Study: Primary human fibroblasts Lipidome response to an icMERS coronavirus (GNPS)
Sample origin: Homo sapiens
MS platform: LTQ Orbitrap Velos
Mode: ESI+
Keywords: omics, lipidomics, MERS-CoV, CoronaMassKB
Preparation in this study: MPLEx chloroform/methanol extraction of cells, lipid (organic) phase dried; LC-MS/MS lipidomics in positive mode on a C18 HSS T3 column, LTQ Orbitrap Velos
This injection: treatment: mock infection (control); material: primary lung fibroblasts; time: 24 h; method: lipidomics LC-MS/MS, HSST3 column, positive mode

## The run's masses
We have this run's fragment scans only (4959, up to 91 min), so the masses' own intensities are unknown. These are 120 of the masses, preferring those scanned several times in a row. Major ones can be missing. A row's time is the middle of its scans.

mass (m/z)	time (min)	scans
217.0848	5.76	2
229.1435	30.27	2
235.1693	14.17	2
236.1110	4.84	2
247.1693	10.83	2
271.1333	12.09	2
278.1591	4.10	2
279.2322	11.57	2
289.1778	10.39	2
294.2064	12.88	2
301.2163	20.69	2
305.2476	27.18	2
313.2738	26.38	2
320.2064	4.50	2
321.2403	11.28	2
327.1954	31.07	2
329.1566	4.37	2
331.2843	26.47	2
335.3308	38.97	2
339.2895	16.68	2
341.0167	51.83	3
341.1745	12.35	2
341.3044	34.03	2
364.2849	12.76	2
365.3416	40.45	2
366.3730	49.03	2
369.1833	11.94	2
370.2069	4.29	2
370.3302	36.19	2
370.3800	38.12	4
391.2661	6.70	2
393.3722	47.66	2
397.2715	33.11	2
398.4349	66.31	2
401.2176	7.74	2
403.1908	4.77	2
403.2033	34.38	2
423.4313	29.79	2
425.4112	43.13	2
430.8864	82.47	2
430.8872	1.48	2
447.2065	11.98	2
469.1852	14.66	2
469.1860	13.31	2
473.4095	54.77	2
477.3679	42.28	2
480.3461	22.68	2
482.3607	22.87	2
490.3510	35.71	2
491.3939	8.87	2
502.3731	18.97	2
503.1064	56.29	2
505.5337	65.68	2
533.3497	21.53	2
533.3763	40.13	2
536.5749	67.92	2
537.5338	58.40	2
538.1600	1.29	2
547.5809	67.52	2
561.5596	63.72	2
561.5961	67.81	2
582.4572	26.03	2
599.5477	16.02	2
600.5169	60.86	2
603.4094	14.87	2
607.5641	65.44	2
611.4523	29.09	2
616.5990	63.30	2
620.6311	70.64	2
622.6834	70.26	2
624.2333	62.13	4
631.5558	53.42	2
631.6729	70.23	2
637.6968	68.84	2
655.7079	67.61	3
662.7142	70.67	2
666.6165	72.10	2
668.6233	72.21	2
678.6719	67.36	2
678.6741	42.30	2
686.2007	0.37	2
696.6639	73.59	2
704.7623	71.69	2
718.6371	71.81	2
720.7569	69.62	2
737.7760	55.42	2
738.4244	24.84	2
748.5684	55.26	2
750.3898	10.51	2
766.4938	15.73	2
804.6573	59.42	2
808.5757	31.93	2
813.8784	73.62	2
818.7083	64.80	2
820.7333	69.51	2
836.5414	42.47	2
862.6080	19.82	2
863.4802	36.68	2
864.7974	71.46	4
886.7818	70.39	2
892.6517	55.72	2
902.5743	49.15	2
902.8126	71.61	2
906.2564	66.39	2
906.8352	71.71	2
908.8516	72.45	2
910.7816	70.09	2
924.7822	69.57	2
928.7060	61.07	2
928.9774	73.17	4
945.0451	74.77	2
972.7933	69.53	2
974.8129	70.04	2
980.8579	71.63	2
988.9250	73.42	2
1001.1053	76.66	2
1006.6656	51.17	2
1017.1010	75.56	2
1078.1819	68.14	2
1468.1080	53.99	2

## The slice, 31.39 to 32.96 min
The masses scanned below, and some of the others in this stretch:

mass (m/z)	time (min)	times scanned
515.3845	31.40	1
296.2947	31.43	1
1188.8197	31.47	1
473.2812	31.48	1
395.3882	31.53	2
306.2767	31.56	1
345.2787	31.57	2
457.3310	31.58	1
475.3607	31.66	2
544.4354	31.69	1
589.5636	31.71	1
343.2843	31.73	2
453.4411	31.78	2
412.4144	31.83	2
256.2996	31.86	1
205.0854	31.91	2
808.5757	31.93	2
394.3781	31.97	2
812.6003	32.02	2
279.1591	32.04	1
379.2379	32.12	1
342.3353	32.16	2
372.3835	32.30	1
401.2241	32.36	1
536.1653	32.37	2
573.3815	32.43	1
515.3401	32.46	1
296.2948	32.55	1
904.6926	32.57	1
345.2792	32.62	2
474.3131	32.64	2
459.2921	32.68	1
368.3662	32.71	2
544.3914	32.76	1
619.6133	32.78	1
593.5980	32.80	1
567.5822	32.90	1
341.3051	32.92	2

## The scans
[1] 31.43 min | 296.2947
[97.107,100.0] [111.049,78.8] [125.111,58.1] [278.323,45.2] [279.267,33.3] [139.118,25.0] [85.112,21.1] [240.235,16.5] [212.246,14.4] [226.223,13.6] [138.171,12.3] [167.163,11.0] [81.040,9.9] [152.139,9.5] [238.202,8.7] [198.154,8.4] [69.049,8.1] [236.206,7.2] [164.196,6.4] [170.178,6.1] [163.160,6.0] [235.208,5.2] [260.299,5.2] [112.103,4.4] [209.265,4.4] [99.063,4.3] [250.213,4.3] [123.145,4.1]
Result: Best ion formula, uncertain: C19H38NO+. A better scan would help confirm this.

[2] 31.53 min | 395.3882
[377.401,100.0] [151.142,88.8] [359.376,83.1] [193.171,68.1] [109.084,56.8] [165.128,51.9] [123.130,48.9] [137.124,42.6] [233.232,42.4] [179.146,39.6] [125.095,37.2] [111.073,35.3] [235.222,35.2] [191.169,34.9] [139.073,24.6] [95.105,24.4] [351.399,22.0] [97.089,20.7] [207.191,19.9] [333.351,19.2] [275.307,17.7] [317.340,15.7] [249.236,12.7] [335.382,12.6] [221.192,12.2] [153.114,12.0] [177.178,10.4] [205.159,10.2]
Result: Ion formula C26H51O2+; adduct and structure open. A better scan would help confirm this. Much of the strong signal is not assigned to this ion.

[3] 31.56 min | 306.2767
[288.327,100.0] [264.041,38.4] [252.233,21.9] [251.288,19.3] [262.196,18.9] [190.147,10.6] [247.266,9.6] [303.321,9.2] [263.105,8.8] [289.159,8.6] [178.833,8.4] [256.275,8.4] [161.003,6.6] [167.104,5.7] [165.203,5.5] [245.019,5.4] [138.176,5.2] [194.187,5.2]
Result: Best ion formula, uncertain: C18H37NNaO+. Another ion of the same compound would help confirm this.

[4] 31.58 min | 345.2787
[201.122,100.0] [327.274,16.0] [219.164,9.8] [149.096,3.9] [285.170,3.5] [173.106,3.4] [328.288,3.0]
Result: Ion formula C23H37O2+; adduct and structure open. A better scan would help confirm this. Much of the strong signal is not assigned to this ion.

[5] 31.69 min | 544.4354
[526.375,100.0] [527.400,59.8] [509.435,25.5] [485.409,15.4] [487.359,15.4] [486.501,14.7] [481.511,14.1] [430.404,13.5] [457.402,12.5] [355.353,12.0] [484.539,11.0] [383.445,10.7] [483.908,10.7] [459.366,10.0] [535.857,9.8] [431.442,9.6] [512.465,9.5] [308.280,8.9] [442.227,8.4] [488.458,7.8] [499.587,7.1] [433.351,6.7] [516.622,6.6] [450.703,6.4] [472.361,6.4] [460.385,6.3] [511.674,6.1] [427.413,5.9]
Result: Best ion formula, uncertain: C34H58NO4+. A better scan would help confirm this.

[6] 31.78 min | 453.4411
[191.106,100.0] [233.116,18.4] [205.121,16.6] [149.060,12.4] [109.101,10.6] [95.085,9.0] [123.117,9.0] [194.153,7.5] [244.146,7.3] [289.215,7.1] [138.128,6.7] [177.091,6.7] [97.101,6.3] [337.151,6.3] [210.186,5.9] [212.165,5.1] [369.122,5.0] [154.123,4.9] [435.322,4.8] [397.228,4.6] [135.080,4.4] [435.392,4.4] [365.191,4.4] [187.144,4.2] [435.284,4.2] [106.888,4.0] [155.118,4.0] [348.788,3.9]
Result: Small ions: 138.128 C9H16N+, 123.117 C9H15+, 97.101 C7H13+.

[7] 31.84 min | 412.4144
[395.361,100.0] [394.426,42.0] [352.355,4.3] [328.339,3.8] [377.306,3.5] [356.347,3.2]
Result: Best ion formula, uncertain: C26H54NO2+. A better scan would help confirm this. Much of the strong signal is not assigned to this ion.

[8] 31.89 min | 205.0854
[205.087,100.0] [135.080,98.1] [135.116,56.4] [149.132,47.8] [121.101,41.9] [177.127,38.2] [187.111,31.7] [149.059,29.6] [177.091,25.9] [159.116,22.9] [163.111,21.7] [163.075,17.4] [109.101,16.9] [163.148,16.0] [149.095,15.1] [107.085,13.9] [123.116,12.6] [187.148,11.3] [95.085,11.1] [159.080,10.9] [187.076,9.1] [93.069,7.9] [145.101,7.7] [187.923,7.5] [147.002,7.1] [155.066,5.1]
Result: Ion formula C12H13O3+; adduct and structure open.

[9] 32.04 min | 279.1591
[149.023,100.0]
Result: [M+H]+ of C16H22O4; a weak lead is Dibutyl phthalate, CCCCOC(=O)c1ccccc1C(=O)OCCCC or something close to it. Confidence 0.52. Class: Benzene and substituted derivatives.
Peak assignments:
- 149.023 C8H5O3+

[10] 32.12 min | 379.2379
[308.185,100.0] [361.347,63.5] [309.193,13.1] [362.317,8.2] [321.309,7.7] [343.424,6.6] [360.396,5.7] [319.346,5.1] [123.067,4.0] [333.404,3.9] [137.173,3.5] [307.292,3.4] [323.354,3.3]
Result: [M+H]+ of C24H30N2O2; a weak lead is 1,4-bis(pentylamino)anthracene-9,10-dione, CCCCCNc1ccc(NCCCCC)c2c1C(=O)c1ccccc1C2=O or something close to it. A better scan would help confirm this. Confidence 0.50.
Ranked candidates for C24H30N2O2 [M+H]+:
- 1,4-bis(pentylamino)anthracene-9,10-dione, CCCCCNc1ccc(NCCCCC)c2c1C(=O)c1ccccc1C2=O, p=0.35
- 1,4-bis(3-methylbutylamino)anthracene-9,10-dione, CC(C)CCNc1ccc(NCCC(C)C)c2c1C(=O)c1ccccc1C2=O, p=0.03
- 1,4-bis(2-methylbutylamino)anthracene-9,10-dione, CCC(C)CNc1ccc(NCC(C)CC)c2c1C(=O)c1ccccc1C2=O, p=0.03
- none of these, p=0.59
Peak assignments:
- 309.193 C20H25N2O+

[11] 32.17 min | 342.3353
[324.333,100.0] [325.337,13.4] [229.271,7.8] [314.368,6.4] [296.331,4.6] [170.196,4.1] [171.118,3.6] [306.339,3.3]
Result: Best ion formula, uncertain: C21H44NO2+. A better scan would help confirm this. Much of the strong signal is not assigned to this ion.

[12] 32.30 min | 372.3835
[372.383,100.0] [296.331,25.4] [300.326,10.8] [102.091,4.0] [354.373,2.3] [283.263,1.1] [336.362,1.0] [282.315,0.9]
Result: Ion C23H50NO2+, likely [M+H]+ of C23H49NO2; structure open. Confidence 0.72.
Peak assignments:
- 102.091 C5H12NO+
- 296.331 C20H42N+
- 300.326 C19H42NO+
- 336.362 C23H46N+
- 354.373 C23H48NO+
- 372.383 precursor

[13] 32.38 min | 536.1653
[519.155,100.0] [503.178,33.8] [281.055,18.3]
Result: Reads as siloxane background ion. A better scan would help confirm this. Confidence 0.93.

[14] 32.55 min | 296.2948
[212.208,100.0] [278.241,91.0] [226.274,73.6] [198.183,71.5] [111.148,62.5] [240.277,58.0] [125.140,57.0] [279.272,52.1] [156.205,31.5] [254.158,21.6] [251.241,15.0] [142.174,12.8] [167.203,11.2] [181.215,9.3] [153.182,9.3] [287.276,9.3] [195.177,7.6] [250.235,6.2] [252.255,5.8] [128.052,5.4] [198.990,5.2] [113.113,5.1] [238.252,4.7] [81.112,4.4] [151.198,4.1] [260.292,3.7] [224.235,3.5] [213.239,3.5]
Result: Best ion formula, uncertain: C19H38NO+. A better scan would help confirm this. Much of the strong signal is not assigned to this ion.

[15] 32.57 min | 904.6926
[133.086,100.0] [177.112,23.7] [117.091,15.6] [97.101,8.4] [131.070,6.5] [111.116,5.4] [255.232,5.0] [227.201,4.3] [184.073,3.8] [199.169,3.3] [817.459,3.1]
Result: [M+NH4]+ of C46H94O15; a weak lead is CCCCCCCCCCCCCCCCCCOCCOCCOCCOCCOCCOCCOCCOCCOCCOCCOCCOCCOCCOCCO or something close to it. Confidence 0.52.
Ranked candidates for C46H94O15 [M+NH4]+:
- CCCCCCCCCCCCCCCCCCOCCOCCOCCOCCOCCOCCOCCOCCOCCOCCOCCOCCOCCOCCO, p=0.35
- none of these, p=0.65
Peak assignments:
- 97.101 C7H13+
- 111.116 C8H15+
- 117.091 C6H13O2+
- 131.070 C6H11O3+
- 133.086 C6H13O3+
- 177.112 C8H17O4+
- 227.201 C14H27O2+
- 255.232 C16H31O2+

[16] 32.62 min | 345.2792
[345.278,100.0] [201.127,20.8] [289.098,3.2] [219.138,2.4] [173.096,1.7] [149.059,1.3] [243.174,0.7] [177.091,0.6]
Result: Ion formula C23H37O2+; adduct and structure open. Confidence 0.97.
Peak assignments:
- 149.059 C9H9O2+
- 173.096 C12H13O+
- 201.127 C14H17O+
- 219.138 C14H19O2+
- 345.278 precursor

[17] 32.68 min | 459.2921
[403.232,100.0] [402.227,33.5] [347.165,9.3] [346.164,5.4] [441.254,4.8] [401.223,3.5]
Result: Losses from the precursor: C4H8 to 403.232. Formula candidates: C24H43O8+, score 0.26.

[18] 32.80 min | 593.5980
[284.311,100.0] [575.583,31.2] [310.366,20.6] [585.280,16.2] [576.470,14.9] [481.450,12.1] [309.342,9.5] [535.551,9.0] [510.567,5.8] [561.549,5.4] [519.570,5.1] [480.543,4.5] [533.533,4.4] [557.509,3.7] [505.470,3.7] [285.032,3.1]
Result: Best ion formula, uncertain: C38H77N2O2+. A better scan would help confirm this. Much of the strong signal is not assigned to this ion.

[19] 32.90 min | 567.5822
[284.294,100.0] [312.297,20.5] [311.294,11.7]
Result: Ion formula C36H75N2O2+; adduct and structure open. Confidence 0.94.
Peak assignments:
- 284.294 C18H38NO+
- 311.294 C20H39O2+

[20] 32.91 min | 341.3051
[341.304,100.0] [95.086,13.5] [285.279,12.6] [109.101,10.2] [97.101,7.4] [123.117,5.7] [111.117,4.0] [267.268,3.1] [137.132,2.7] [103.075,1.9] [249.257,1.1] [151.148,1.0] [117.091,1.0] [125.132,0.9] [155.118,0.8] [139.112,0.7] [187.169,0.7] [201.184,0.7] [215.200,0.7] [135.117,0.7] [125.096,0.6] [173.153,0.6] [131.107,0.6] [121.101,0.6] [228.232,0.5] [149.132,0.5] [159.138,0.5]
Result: Ion C21H41O3+, likely [M+H]+ of C21H40O3; structure open. Confidence 0.71.
Peak assignments:
- 95.086 C7H11+
- 97.101 C7H13+
- 103.075 C5H11O2+
- 109.101 C8H13+
- 111.117 C8H15+
- 117.091 C6H13O2+
- 121.101 C9H13+
- 123.117 C9H15+
- 125.096 C8H13O+
- 125.132 C9H17+
- 131.107 C7H15O2+
- 135.117 C10H15+
- 137.132 C10H17+
- 139.112 C9H15O+
- 151.148 C11H19+
- 173.153 C10H21O2+
- 187.169 C11H23O2+
- 201.184 C12H25O2+
- 215.200 C13H27O2+
- 249.257 C18H33+
- 267.268 C18H35O+
- 285.279 C18H37O2+
- 341.304 precursor

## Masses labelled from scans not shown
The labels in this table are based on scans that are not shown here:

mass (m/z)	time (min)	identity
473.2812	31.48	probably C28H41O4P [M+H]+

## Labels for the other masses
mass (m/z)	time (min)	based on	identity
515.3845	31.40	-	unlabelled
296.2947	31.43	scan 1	tentatively C19H38NO+
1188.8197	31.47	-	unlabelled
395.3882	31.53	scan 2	probably C26H51O2+ (the spectrum may be mixed)
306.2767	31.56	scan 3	tentatively C18H37NNaO+
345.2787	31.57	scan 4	probably C23H37O2+ (the spectrum may be mixed)
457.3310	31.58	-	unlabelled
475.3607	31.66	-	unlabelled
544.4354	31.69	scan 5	tentatively C34H58NO4+
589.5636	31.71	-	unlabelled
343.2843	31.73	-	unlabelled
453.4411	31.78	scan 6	unlabelled
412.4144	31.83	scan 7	tentatively C26H54NO2+ (the spectrum may be mixed)
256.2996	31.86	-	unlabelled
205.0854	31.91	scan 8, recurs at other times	probably C12H13O3+ (perhaps background, or a peak's tail)
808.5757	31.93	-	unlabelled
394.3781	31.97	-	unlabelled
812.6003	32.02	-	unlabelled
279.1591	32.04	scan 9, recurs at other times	tentatively Dibutyl phthalate or an isomer, C16H22O4 [M+H]+, usually a lab contaminant (perhaps background, or a peak's tail)
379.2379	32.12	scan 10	tentatively 1,4-bis(pentylamino)anthracene-9,10-dione or an isomer, C24H30N2O2 [M+H]+, usually a lab contaminant
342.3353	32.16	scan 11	tentatively C21H44NO2+ (the spectrum may be mixed)
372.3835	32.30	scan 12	probably C23H49NO2 [M+H]+
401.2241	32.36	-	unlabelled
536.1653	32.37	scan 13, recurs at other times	probably a siloxane background ion (perhaps background, or a peak's tail)
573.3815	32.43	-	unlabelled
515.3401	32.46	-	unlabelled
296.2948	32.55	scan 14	tentatively C19H38NO+ (the spectrum may be mixed)
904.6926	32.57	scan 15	tentatively CCCCCCCCCCCCCCCCCCOCCOCCOCCOCCOCCOCCOCCOCCOCCOCCOCCOCCOCCOCCO or an isomer, C46H94O15 [M+NH4]+, usually a lab contaminant
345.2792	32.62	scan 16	C23H37O2+
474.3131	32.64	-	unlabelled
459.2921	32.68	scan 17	unlabelled
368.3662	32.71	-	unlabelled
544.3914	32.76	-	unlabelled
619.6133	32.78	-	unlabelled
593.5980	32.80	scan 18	tentatively C38H77N2O2+ (the spectrum may be mixed)
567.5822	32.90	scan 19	C36H75N2O2+
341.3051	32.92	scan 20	probably C21H40O3 [M+H]+